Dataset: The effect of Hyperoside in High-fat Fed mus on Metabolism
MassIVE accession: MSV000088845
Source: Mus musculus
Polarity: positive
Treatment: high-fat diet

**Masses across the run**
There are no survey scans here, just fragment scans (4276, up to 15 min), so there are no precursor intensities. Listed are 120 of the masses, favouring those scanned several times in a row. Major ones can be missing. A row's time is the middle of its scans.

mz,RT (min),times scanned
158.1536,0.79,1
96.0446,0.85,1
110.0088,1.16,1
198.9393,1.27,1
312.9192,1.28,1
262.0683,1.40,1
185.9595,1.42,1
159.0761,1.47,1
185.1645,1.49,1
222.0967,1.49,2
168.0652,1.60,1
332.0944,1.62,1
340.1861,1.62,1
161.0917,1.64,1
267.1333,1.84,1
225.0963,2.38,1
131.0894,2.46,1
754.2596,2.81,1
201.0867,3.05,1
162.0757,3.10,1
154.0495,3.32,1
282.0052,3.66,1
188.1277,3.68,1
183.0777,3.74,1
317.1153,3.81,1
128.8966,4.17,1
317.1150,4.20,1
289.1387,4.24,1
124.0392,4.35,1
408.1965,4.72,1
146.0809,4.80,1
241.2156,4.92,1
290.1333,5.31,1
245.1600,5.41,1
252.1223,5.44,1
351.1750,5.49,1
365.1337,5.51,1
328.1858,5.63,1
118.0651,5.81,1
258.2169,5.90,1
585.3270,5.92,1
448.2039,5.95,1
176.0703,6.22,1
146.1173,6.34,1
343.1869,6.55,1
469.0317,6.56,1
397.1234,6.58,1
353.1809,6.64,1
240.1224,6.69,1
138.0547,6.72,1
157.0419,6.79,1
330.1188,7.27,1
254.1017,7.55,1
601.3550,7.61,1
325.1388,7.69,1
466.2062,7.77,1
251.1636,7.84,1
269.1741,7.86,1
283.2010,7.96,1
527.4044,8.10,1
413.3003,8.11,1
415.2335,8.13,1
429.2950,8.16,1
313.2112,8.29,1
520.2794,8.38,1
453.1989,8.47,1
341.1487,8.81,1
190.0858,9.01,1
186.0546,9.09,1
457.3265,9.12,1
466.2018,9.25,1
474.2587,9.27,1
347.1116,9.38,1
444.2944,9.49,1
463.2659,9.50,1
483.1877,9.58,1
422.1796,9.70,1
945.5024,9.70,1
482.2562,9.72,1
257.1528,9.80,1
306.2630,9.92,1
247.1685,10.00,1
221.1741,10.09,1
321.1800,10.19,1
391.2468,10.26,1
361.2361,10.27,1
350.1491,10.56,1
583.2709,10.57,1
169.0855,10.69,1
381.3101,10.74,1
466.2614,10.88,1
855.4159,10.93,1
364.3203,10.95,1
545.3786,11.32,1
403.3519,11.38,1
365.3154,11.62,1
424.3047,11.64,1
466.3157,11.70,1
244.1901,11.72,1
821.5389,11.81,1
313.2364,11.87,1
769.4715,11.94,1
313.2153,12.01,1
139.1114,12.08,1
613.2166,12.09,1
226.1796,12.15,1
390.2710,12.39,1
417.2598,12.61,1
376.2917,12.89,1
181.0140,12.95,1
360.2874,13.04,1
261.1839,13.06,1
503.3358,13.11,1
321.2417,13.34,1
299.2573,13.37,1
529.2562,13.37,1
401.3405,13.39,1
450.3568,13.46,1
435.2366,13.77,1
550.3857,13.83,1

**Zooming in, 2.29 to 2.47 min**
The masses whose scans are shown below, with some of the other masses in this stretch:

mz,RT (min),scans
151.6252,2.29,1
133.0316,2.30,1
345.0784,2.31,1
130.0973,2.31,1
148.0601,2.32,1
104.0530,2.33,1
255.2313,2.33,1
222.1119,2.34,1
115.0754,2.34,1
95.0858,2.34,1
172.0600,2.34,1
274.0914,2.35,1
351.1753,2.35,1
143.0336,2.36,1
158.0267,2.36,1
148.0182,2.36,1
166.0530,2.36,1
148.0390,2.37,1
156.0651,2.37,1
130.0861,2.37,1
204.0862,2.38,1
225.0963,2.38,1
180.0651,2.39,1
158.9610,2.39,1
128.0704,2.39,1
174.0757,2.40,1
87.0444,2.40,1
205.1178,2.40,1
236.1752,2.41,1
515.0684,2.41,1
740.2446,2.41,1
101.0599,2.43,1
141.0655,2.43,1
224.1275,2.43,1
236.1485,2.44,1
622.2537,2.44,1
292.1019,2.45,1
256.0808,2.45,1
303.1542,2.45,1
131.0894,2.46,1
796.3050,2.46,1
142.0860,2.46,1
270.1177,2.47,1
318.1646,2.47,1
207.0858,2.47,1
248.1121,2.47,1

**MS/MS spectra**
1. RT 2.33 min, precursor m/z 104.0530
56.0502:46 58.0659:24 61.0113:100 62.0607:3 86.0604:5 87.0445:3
The ion is C4H10NS+. May be an in-source fragment.
Peak formulas, by exact mass: m/z 56.0502 C3H6N+; m/z 58.0659 C3H8N+; m/z 61.0113 C2H5S+

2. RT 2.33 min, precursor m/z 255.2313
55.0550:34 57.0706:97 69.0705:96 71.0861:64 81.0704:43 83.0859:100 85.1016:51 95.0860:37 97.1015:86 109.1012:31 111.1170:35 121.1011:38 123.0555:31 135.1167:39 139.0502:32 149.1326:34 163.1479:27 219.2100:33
The ion is C16H31O2+.
Peak formulas, by exact mass: m/z 55.0550 C4H7+; m/z 57.0706 C4H9+; m/z 69.0705 C5H9+; m/z 71.0861 C5H11+; m/z 81.0704 C6H9+; m/z 83.0859 C6H11+; m/z 85.1016 C6H13+; m/z 95.0860 C7H11+; m/z 97.1015 C7H13+; m/z 109.1012 C8H13+; m/z 111.1170 C8H15+; m/z 121.1011 C9H13+; m/z 135.1167 C10H15+; m/z 219.2100 C16H27+

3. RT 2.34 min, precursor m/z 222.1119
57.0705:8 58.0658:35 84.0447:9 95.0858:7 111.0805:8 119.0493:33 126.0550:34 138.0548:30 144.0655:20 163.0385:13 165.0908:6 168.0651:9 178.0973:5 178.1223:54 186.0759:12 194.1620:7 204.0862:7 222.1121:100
The ion is C12H16NO3+.
Peak formulas, by exact mass: m/z 57.0705 C4H9+; m/z 58.0658 C3H8N+; m/z 84.0447 C4H6NO+; m/z 95.0858 C7H11+; m/z 111.0805 C7H11O+; m/z 119.0493 C8H7O+; m/z 126.0550 C6H8NO2+; m/z 138.0548 C7H8NO2+; m/z 144.0655 C6H10NO3+; m/z 163.0385 C9H7O3+; m/z 165.0908 C10H13O2+; m/z 168.0651 C8H10NO3+; m/z 178.1223 C11H16NO+; m/z 222.1121 precursor

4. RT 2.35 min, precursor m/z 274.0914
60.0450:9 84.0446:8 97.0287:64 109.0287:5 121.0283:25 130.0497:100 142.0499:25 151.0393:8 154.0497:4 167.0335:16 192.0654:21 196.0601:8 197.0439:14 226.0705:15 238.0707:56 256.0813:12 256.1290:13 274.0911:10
The ion is C11H16NO7+.
Peak formulas, by exact mass: m/z 60.0450 C2H6NO+; m/z 84.0446 C4H6NO+; m/z 97.0287 C5H5O2+; m/z 109.0287 C6H5O2+; m/z 121.0283 C7H5O2+; m/z 130.0497 C5H8NO3+; m/z 142.0499 C6H8NO3+; m/z 151.0393 C8H7O3+; m/z 154.0497 C7H8NO3+; m/z 167.0335 C8H7O4+; m/z 192.0654 C10H10NO3+; m/z 196.0601 C9H10NO4+; m/z 197.0439 C9H9O5+; m/z 226.0705 C10H12NO5+; m/z 238.0707 C11H12NO5+; m/z 256.0813 C11H14NO6+; m/z 274.0911 precursor

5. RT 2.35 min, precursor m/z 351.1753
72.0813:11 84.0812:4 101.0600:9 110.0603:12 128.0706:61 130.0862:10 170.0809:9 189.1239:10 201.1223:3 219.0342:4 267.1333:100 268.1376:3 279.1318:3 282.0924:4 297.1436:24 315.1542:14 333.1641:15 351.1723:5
Ion C14H27N2O8+, likely [M+H]+ of C14H26N2O8; structure open.
Peak formulas, by exact mass: m/z 72.0813 C4H10N+; m/z 101.0600 C5H9O2+; m/z 110.0603 C6H8NO+; m/z 128.0706 C6H10NO2+; m/z 130.0862 C6H12NO2+; m/z 170.0809 C8H12NO3+; m/z 189.1239 C8H17N2O3+; m/z 267.1333 C13H19N2O4+; m/z 297.1436 C14H21N2O5+; m/z 315.1542 C14H23N2O6+; m/z 351.1723 precursor

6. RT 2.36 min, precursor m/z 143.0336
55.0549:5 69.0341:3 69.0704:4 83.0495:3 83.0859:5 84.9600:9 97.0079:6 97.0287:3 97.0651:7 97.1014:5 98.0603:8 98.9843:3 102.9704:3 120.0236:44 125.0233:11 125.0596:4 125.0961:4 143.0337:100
Ion C6H7O4+, likely [M+H]+ of C6H6O4; structure open.

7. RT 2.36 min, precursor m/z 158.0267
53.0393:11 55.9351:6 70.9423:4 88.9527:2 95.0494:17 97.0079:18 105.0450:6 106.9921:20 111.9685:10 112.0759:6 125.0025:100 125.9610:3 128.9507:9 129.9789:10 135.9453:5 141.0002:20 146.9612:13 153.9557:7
Best ion formula, uncertain: C6H8NO2S+. The call may need more than this one scan. Some main peaks are unassigned, so the spectrum may be mixed.

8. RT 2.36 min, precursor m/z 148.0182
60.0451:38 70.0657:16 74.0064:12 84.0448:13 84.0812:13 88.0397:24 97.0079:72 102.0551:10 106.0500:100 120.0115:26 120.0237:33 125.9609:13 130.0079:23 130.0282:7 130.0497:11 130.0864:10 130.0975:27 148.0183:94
Precursor loses H2O to 130.0079, CO to 120.0237. Fragments with one fitting formula: 88.0397 C3H6NO2+, 84.0448 C4H6NO+.

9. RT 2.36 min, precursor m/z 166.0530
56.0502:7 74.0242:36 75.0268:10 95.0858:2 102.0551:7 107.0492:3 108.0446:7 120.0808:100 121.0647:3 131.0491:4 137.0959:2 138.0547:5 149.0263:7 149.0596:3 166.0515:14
Best ion formula, uncertain: C5H12NO3S+. The call may need more than this one scan.

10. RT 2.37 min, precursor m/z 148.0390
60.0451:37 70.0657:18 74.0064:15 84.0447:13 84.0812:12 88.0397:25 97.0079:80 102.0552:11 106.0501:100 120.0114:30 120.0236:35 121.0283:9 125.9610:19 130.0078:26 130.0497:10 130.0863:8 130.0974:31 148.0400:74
Best ion formula, uncertain: C8H6NO2+.

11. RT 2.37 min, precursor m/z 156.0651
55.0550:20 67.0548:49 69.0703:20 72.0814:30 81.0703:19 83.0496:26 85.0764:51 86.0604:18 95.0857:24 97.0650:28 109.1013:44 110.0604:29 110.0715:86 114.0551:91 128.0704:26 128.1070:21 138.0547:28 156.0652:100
Best ion formula, uncertain: C7H10NO3+.
Peak formulas, by exact mass: m/z 55.0550 C4H7+; m/z 67.0548 C5H7+; m/z 69.0703 C5H9+; m/z 72.0814 C4H10N+; m/z 81.0703 C6H9+; m/z 83.0496 C5H7O+; m/z 86.0604 C4H8NO+; m/z 97.0650 C6H9O+; m/z 110.0604 C6H8NO+; m/z 114.0551 C5H8NO2+; m/z 128.0704 C6H10NO2+; m/z 138.0547 C7H8NO2+; m/z 156.0652 precursor

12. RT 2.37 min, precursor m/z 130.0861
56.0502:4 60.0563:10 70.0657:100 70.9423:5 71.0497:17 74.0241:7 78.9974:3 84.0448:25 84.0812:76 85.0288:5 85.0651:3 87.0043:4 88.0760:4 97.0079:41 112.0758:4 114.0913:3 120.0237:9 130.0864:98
The ion is C6H12NO2+.
Peak formulas, by exact mass: m/z 70.0657 C4H8N+; m/z 71.0497 C4H7O+; m/z 74.0241 C2H4NO2+; m/z 84.0448 C4H6NO+; m/z 84.0812 C5H10N+; m/z 85.0288 C4H5O2+; m/z 130.0864 precursor

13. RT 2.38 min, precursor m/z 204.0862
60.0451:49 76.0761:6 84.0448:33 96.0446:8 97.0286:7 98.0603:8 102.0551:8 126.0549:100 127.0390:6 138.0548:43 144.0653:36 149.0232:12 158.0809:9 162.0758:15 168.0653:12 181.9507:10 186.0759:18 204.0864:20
Likely N-acetylglucosamine, CC(=O)NC1C(O)OC(CO)C(O)C1O or a close isomer (C8H15NO6, [M+H-H2O]+). Likely class: Organooxygen compounds.
Chance of each structure for C8H15NO6 [M+H-H2O]+: N-acetylglucosamine, CC(=O)NC1C(O)OC(CO)C(O)C1O, p=0.22; N-Acetyl-D-Mannosamine, CC(=O)NC(C=O)C(O)C(O)C(O)CO, p=0.05; other, p=0.73
Peak formulas, by exact mass: m/z 60.0451 C2H6NO+; m/z 76.0761 C3H10NO+; m/z 84.0448 C4H6NO+; m/z 96.0446 C5H6NO+; m/z 97.0286 C5H5O2+; m/z 98.0603 C5H8NO+; m/z 102.0551 C4H8NO2+; m/z 126.0549 C6H8NO2+; m/z 127.0390 C6H7O3+; m/z 138.0548 C7H8NO2+; m/z 144.0653 C6H10NO3+; m/z 158.0809 C7H12NO3+; m/z 162.0758 C6H12NO4+; m/z 168.0653 C8H10NO3+; m/z 186.0759 C8H12NO4+; m/z 204.0864 precursor

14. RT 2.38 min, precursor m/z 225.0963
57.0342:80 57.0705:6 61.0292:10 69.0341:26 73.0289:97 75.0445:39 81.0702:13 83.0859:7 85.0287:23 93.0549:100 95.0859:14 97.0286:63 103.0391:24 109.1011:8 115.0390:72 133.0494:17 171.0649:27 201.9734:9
Ion C8H17O7+, likely [M+H]+ of C8H16O7; structure open.
Chance of each structure for C8H16O7 [M+H]+: 2-(2,3-dihydroxypropoxy)-5-(hydroxymethyl)oxolane-3,4-diol, OCC(O)COC1OC(CO)C(O)C1O, p=0.19; 2-(2,3-dihydroxypropoxy)oxane-3,4,5-triol, OCC(O)COC1OCC(O)C(O)C1O, p=0.10; 2-(1,3-dihydroxypropan-2-yloxy)oxane-3,4,5-triol, OCC(CO)OC1OCC(O)C(O)C1O, p=0.05; other, p=0.66
Peak formulas, by exact mass: m/z 57.0342 C3H5O+; m/z 57.0705 C4H9+; m/z 61.0292 C2H5O2+; m/z 69.0341 C4H5O+; m/z 73.0289 C3H5O2+; m/z 75.0445 C3H7O2+; m/z 81.0702 C6H9+; m/z 83.0859 C6H11+; m/z 85.0287 C4H5O2+; m/z 93.0549 C3H9O3+; m/z 95.0859 C7H11+; m/z 97.0286 C5H5O2+; m/z 103.0391 C4H7O3+; m/z 115.0390 C5H7O3+; m/z 133.0494 C5H9O4+; m/z 171.0649 C8H11O4+

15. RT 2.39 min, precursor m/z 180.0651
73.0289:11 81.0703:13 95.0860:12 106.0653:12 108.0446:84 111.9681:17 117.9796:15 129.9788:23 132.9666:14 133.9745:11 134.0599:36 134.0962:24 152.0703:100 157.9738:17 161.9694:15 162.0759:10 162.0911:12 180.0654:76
The ion is C9H10NO3+.
Chance of each structure for C9H9NO3 [M+H]+: Hippuric acid, O=C(O)CNC(=O)c1ccccc1, p=0.06; CC1C(=O)OCc2ccc(C=O)n21, p=0.06; N-(3,4-dihydroxyphenyl)prop-2-enamide, C=CC(=O)Nc1ccc(O)c(O)c1, p=0.04; other, p=0.84
Peak formulas, by exact mass: m/z 73.0289 C3H5O2+; m/z 81.0703 C6H9+; m/z 106.0653 C7H8N+; m/z 108.0446 C6H6NO+; m/z 134.0599 C8H8NO+; m/z 152.0703 C8H10NO2+; m/z 180.0654 precursor

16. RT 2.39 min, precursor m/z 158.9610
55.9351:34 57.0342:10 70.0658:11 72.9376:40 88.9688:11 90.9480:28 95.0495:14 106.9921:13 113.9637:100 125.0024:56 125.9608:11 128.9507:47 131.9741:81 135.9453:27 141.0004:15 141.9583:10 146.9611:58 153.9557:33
Reads as inorganic or metal-containing ion.

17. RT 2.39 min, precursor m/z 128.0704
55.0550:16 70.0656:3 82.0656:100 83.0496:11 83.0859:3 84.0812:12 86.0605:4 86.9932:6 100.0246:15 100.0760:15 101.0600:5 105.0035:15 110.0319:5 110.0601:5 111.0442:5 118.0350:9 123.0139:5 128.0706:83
The ion is C6H10NO2+. Likely class: Carboxylic acids and derivatives.
Peak formulas, by exact mass: m/z 55.0550 C4H7+; m/z 82.0656 C5H8N+; m/z 83.0496 C5H7O+; m/z 84.0812 C5H10N+; m/z 86.0605 C4H8NO+; m/z 100.0760 C5H10NO+; m/z 101.0600 C5H9O2+; m/z 110.0601 C6H8NO+; m/z 111.0442 C6H7O2+; m/z 128.0706 precursor

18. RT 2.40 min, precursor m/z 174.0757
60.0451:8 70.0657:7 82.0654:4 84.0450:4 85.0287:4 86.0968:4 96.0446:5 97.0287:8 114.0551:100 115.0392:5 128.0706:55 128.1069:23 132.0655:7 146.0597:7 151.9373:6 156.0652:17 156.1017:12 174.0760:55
The ion is C7H12NO4+.
Chance of each structure for C7H13NO5 [M+H-H2O]+: N-[(2S,3S,4R)-1,2,4-trihydroxy-5-oxopentan-3-yl]acetamide, CC(=O)NC(C(O)C=O)C(O)CO, p=0.24; other, p=0.76
Peak formulas, by exact mass: m/z 60.0451 C2H6NO+; m/z 70.0657 C4H8N+; m/z 84.0450 C4H6NO+; m/z 85.0287 C4H5O2+; m/z 86.0968 C5H12N+; m/z 96.0446 C5H6NO+; m/z 97.0287 C5H5O2+; m/z 114.0551 C5H8NO2+; m/z 115.0392 C5H7O3+; m/z 128.0706 C6H10NO2+; m/z 132.0655 C5H10NO3+; m/z 156.0652 C7H10NO3+; m/z 174.0760 precursor

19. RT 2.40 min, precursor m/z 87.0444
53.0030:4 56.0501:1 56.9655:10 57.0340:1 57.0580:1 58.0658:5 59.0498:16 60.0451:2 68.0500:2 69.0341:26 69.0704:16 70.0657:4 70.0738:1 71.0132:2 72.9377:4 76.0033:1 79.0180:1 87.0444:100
Precursor loses H2O to 69.0341, CO to 59.0498. Fragments with one fitting formula: 71.0132 C3H3O2+.

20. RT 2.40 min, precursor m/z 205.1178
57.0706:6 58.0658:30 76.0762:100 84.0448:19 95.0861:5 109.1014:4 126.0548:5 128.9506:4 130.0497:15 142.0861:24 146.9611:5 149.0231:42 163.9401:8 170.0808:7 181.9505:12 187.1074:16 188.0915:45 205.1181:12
Ion C8H17N2O4+, likely [M+H]+ of C8H16N2O4; structure open. Likely class: Carboxylic acids and derivatives.
Peak formulas, by exact mass: m/z 57.0706 C4H9+; m/z 58.0658 C3H8N+; m/z 76.0762 C3H10NO+; m/z 84.0448 C4H6NO+; m/z 95.0861 C7H11+; m/z 126.0548 C6H8NO2+; m/z 130.0497 C5H8NO3+; m/z 142.0861 C7H12NO2+; m/z 170.0808 C8H12NO3+; m/z 187.1074 C8H15N2O3+; m/z 188.0915 C8H14NO4+; m/z 205.1181 precursor

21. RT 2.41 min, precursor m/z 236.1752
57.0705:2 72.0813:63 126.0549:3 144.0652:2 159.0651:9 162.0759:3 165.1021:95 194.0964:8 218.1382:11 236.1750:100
Ion C13H22N3O+, likely [M+H]+ of C13H21N3O; structure open.
Peak formulas, by exact mass: m/z 72.0813 C4H10N+; m/z 165.1021 C9H13N2O+; m/z 236.1750 precursor

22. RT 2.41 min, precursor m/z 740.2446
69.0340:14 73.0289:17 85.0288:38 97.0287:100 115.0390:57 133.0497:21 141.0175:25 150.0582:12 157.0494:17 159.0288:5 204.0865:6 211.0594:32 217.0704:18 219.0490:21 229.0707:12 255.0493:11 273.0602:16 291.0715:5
[M+NH4]+ of C26H42O23; a weak lead is O=C(O)C1OC(OC2C(O)OCC(OC3OCC(OC4OCC(O)C(O)C4O)C(OC4OCC(O)C(O)C4O)C3O)C2O)C(O)C(O)C1O or something close to it. Likely class: Organooxygen compounds.
Peak formulas, by exact mass: m/z 69.0340 C4H5O+; m/z 73.0289 C3H5O2+; m/z 85.0288 C4H5O2+; m/z 97.0287 C5H5O2+; m/z 115.0390 C5H7O3+; m/z 133.0497 C5H9O4+; m/z 141.0175 C6H5O4+; m/z 157.0494 C7H9O4+; m/z 159.0288 C6H7O5+; m/z 204.0865 C8H14NO5+; m/z 211.0594 C10H11O5+; m/z 217.0704 C9H13O6+; m/z 219.0490 C8H11O7+; m/z 229.0707 C10H13O6+; m/z 255.0493 C11H11O7+; m/z 273.0602 C11H13O8+; m/z 291.0715 C11H15O9+

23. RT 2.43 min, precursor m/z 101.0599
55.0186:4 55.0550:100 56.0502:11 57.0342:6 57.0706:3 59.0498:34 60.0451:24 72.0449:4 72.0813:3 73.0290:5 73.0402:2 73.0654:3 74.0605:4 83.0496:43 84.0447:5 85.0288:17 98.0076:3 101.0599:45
Likely 5-valerolactone, O=C1CCCCO1 or a close isomer (C5H8O2, [M+H]+). Likely class: Lactones.
Chance of each structure for C5H8O2 [M+H]+: 5-valerolactone, O=C1CCCCO1, p=0.48; Gamma-Valerolactone, CC1CCC(=O)O1, p=0.04; other, p=0.48
Peak formulas, by exact mass: m/z 55.0186 C3H3O+; m/z 55.0550 C4H7+; m/z 57.0342 C3H5O+; m/z 59.0498 C3H7O+; m/z 73.0290 C3H5O2+; m/z 83.0496 C5H7O+; m/z 85.0288 C4H5O2+; m/z 101.0599 precursor

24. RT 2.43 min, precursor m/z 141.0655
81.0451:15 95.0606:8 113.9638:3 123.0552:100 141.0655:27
Ion C6H9N2O2+, likely [M+H]+ of C6H8N2O2; structure open. Likely class: Azoles.
Chance of each structure for C6H8N2O2 [M+H]+: imidazole propionate, O=C(O)CCc1c[nH]cn1, p=0.26; 2-(1,2-dihydropyrazin-2-yl)acetic acid, O=C(O)CC1C=NC=CN1, p=0.05; other, p=0.69
Peak formulas, by exact mass: m/z 81.0451 C4H5N2+; m/z 95.0606 C5H7N2+; m/z 123.0552 C6H7N2O+; m/z 141.0655 precursor

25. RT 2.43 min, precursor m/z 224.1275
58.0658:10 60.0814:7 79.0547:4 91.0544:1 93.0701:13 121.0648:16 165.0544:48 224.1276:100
The ion is C12H18NO3+.
Peak formulas, by exact mass: m/z 58.0658 C3H8N+; m/z 60.0814 C3H10N+; m/z 79.0547 C6H7+; m/z 93.0701 C7H9+; m/z 121.0648 C8H9O+; m/z 165.0544 C9H9O3+; m/z 224.1276 precursor

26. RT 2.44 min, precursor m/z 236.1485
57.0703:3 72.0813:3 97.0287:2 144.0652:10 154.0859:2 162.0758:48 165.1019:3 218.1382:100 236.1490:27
Ion C10H22NO5+, likely [M+H]+ of C10H21NO5; structure open. Likely class: Organooxygen compounds.
Chance of each structure for C10H21NO5 [M+H]+: CC(C)(C)NC(C=O)C(O)C(O)C(O)CO (in silico), p=0.07; 3-(tert-butylamino)-6-(hydroxymethyl)oxane-2,4,5-triol, CC(C)(C)NC1C(O)OC(CO)C(O)C1O, p=0.03; other, p=0.90
Peak formulas, by exact mass: m/z 162.0758 C6H12NO4+; m/z 218.1382 C10H20NO4+; m/z 236.1490 precursor

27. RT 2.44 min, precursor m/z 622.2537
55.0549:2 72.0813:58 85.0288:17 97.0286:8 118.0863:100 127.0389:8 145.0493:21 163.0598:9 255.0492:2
Fragments with one fitting formula: 163.0598 C6H11O5+, 145.0493 C6H9O4+, 127.0389 C6H7O3+, 118.0863 C5H12NO2+, 97.0286 C5H5O2+, 85.0288 C4H5O2+.

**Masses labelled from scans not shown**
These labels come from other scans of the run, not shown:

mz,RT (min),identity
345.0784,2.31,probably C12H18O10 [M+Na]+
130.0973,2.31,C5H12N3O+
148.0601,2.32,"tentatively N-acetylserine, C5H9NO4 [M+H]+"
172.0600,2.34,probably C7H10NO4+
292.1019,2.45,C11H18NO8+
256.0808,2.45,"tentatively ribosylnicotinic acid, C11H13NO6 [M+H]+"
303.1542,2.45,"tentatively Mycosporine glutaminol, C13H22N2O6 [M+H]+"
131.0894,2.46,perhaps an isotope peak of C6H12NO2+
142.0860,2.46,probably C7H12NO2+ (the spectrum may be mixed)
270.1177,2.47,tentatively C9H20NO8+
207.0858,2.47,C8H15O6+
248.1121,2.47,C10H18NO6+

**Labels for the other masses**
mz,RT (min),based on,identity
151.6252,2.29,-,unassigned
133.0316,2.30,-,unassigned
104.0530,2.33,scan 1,C4H10NS+
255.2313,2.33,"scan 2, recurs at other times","C16H31O2+ (perhaps background, or a peak's tail)"
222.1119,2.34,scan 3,C12H16NO3+
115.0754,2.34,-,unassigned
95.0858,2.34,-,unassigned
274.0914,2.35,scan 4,C11H16NO7+
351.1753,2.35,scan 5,probably C14H26N2O8 [M+H]+
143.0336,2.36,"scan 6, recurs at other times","probably C6H6O4 [M+H]+ (perhaps background, or a peak's tail)"
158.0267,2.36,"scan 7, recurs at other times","tentatively C6H8NO2S+ (the spectrum may be mixed) (perhaps background, or a peak's tail)"
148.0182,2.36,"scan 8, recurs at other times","unassigned (perhaps background, or a peak's tail)"
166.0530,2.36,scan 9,tentatively C5H12NO3S+
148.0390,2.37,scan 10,tentatively C8H6NO2+
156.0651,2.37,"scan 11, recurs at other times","tentatively C7H10NO3+ (perhaps background, or a peak's tail)"
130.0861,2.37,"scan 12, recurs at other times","C6H12NO2+ (perhaps background, or a peak's tail)"
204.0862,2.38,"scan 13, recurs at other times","likely N-acetylglucosamine or an isomer, C8H15NO6 [M+H-H2O]+ (perhaps background, or a peak's tail)"
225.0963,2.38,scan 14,probably C8H16O7 [M+H]+
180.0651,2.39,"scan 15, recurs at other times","C9H10NO3+ (perhaps background, or a peak's tail)"
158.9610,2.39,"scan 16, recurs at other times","probably an inorganic or metal-containing ion (perhaps background, or a peak's tail)"
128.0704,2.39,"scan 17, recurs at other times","C6H10NO2+ (perhaps background, or a peak's tail)"
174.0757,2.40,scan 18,C7H12NO4+
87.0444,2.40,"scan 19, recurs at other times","unassigned (perhaps background, or a peak's tail)"
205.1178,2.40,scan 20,probably C8H16N2O4 [M+H]+
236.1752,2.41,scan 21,probably C13H21N3O [M+H]+
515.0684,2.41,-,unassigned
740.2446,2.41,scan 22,"tentatively O=C(O)C1OC(OC2C(O)OCC(OC3OCC(OC4OCC(O)C(O)C4O)C(OC4OCC(O)C(O)C4O)C3O)C2O)C(O)C(O)C1O or an isomer, C26H42O23 [M+NH4]+"
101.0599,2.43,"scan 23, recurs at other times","likely 5-valerolactone or an isomer, C5H8O2 [M+H]+ (perhaps background, or a peak's tail)"
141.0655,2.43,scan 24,probably C6H8N2O2 [M+H]+
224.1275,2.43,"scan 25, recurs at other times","C12H18NO3+ (perhaps background, or a peak's tail)"
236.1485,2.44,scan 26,probably C10H21NO5 [M+H]+
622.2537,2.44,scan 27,unassigned
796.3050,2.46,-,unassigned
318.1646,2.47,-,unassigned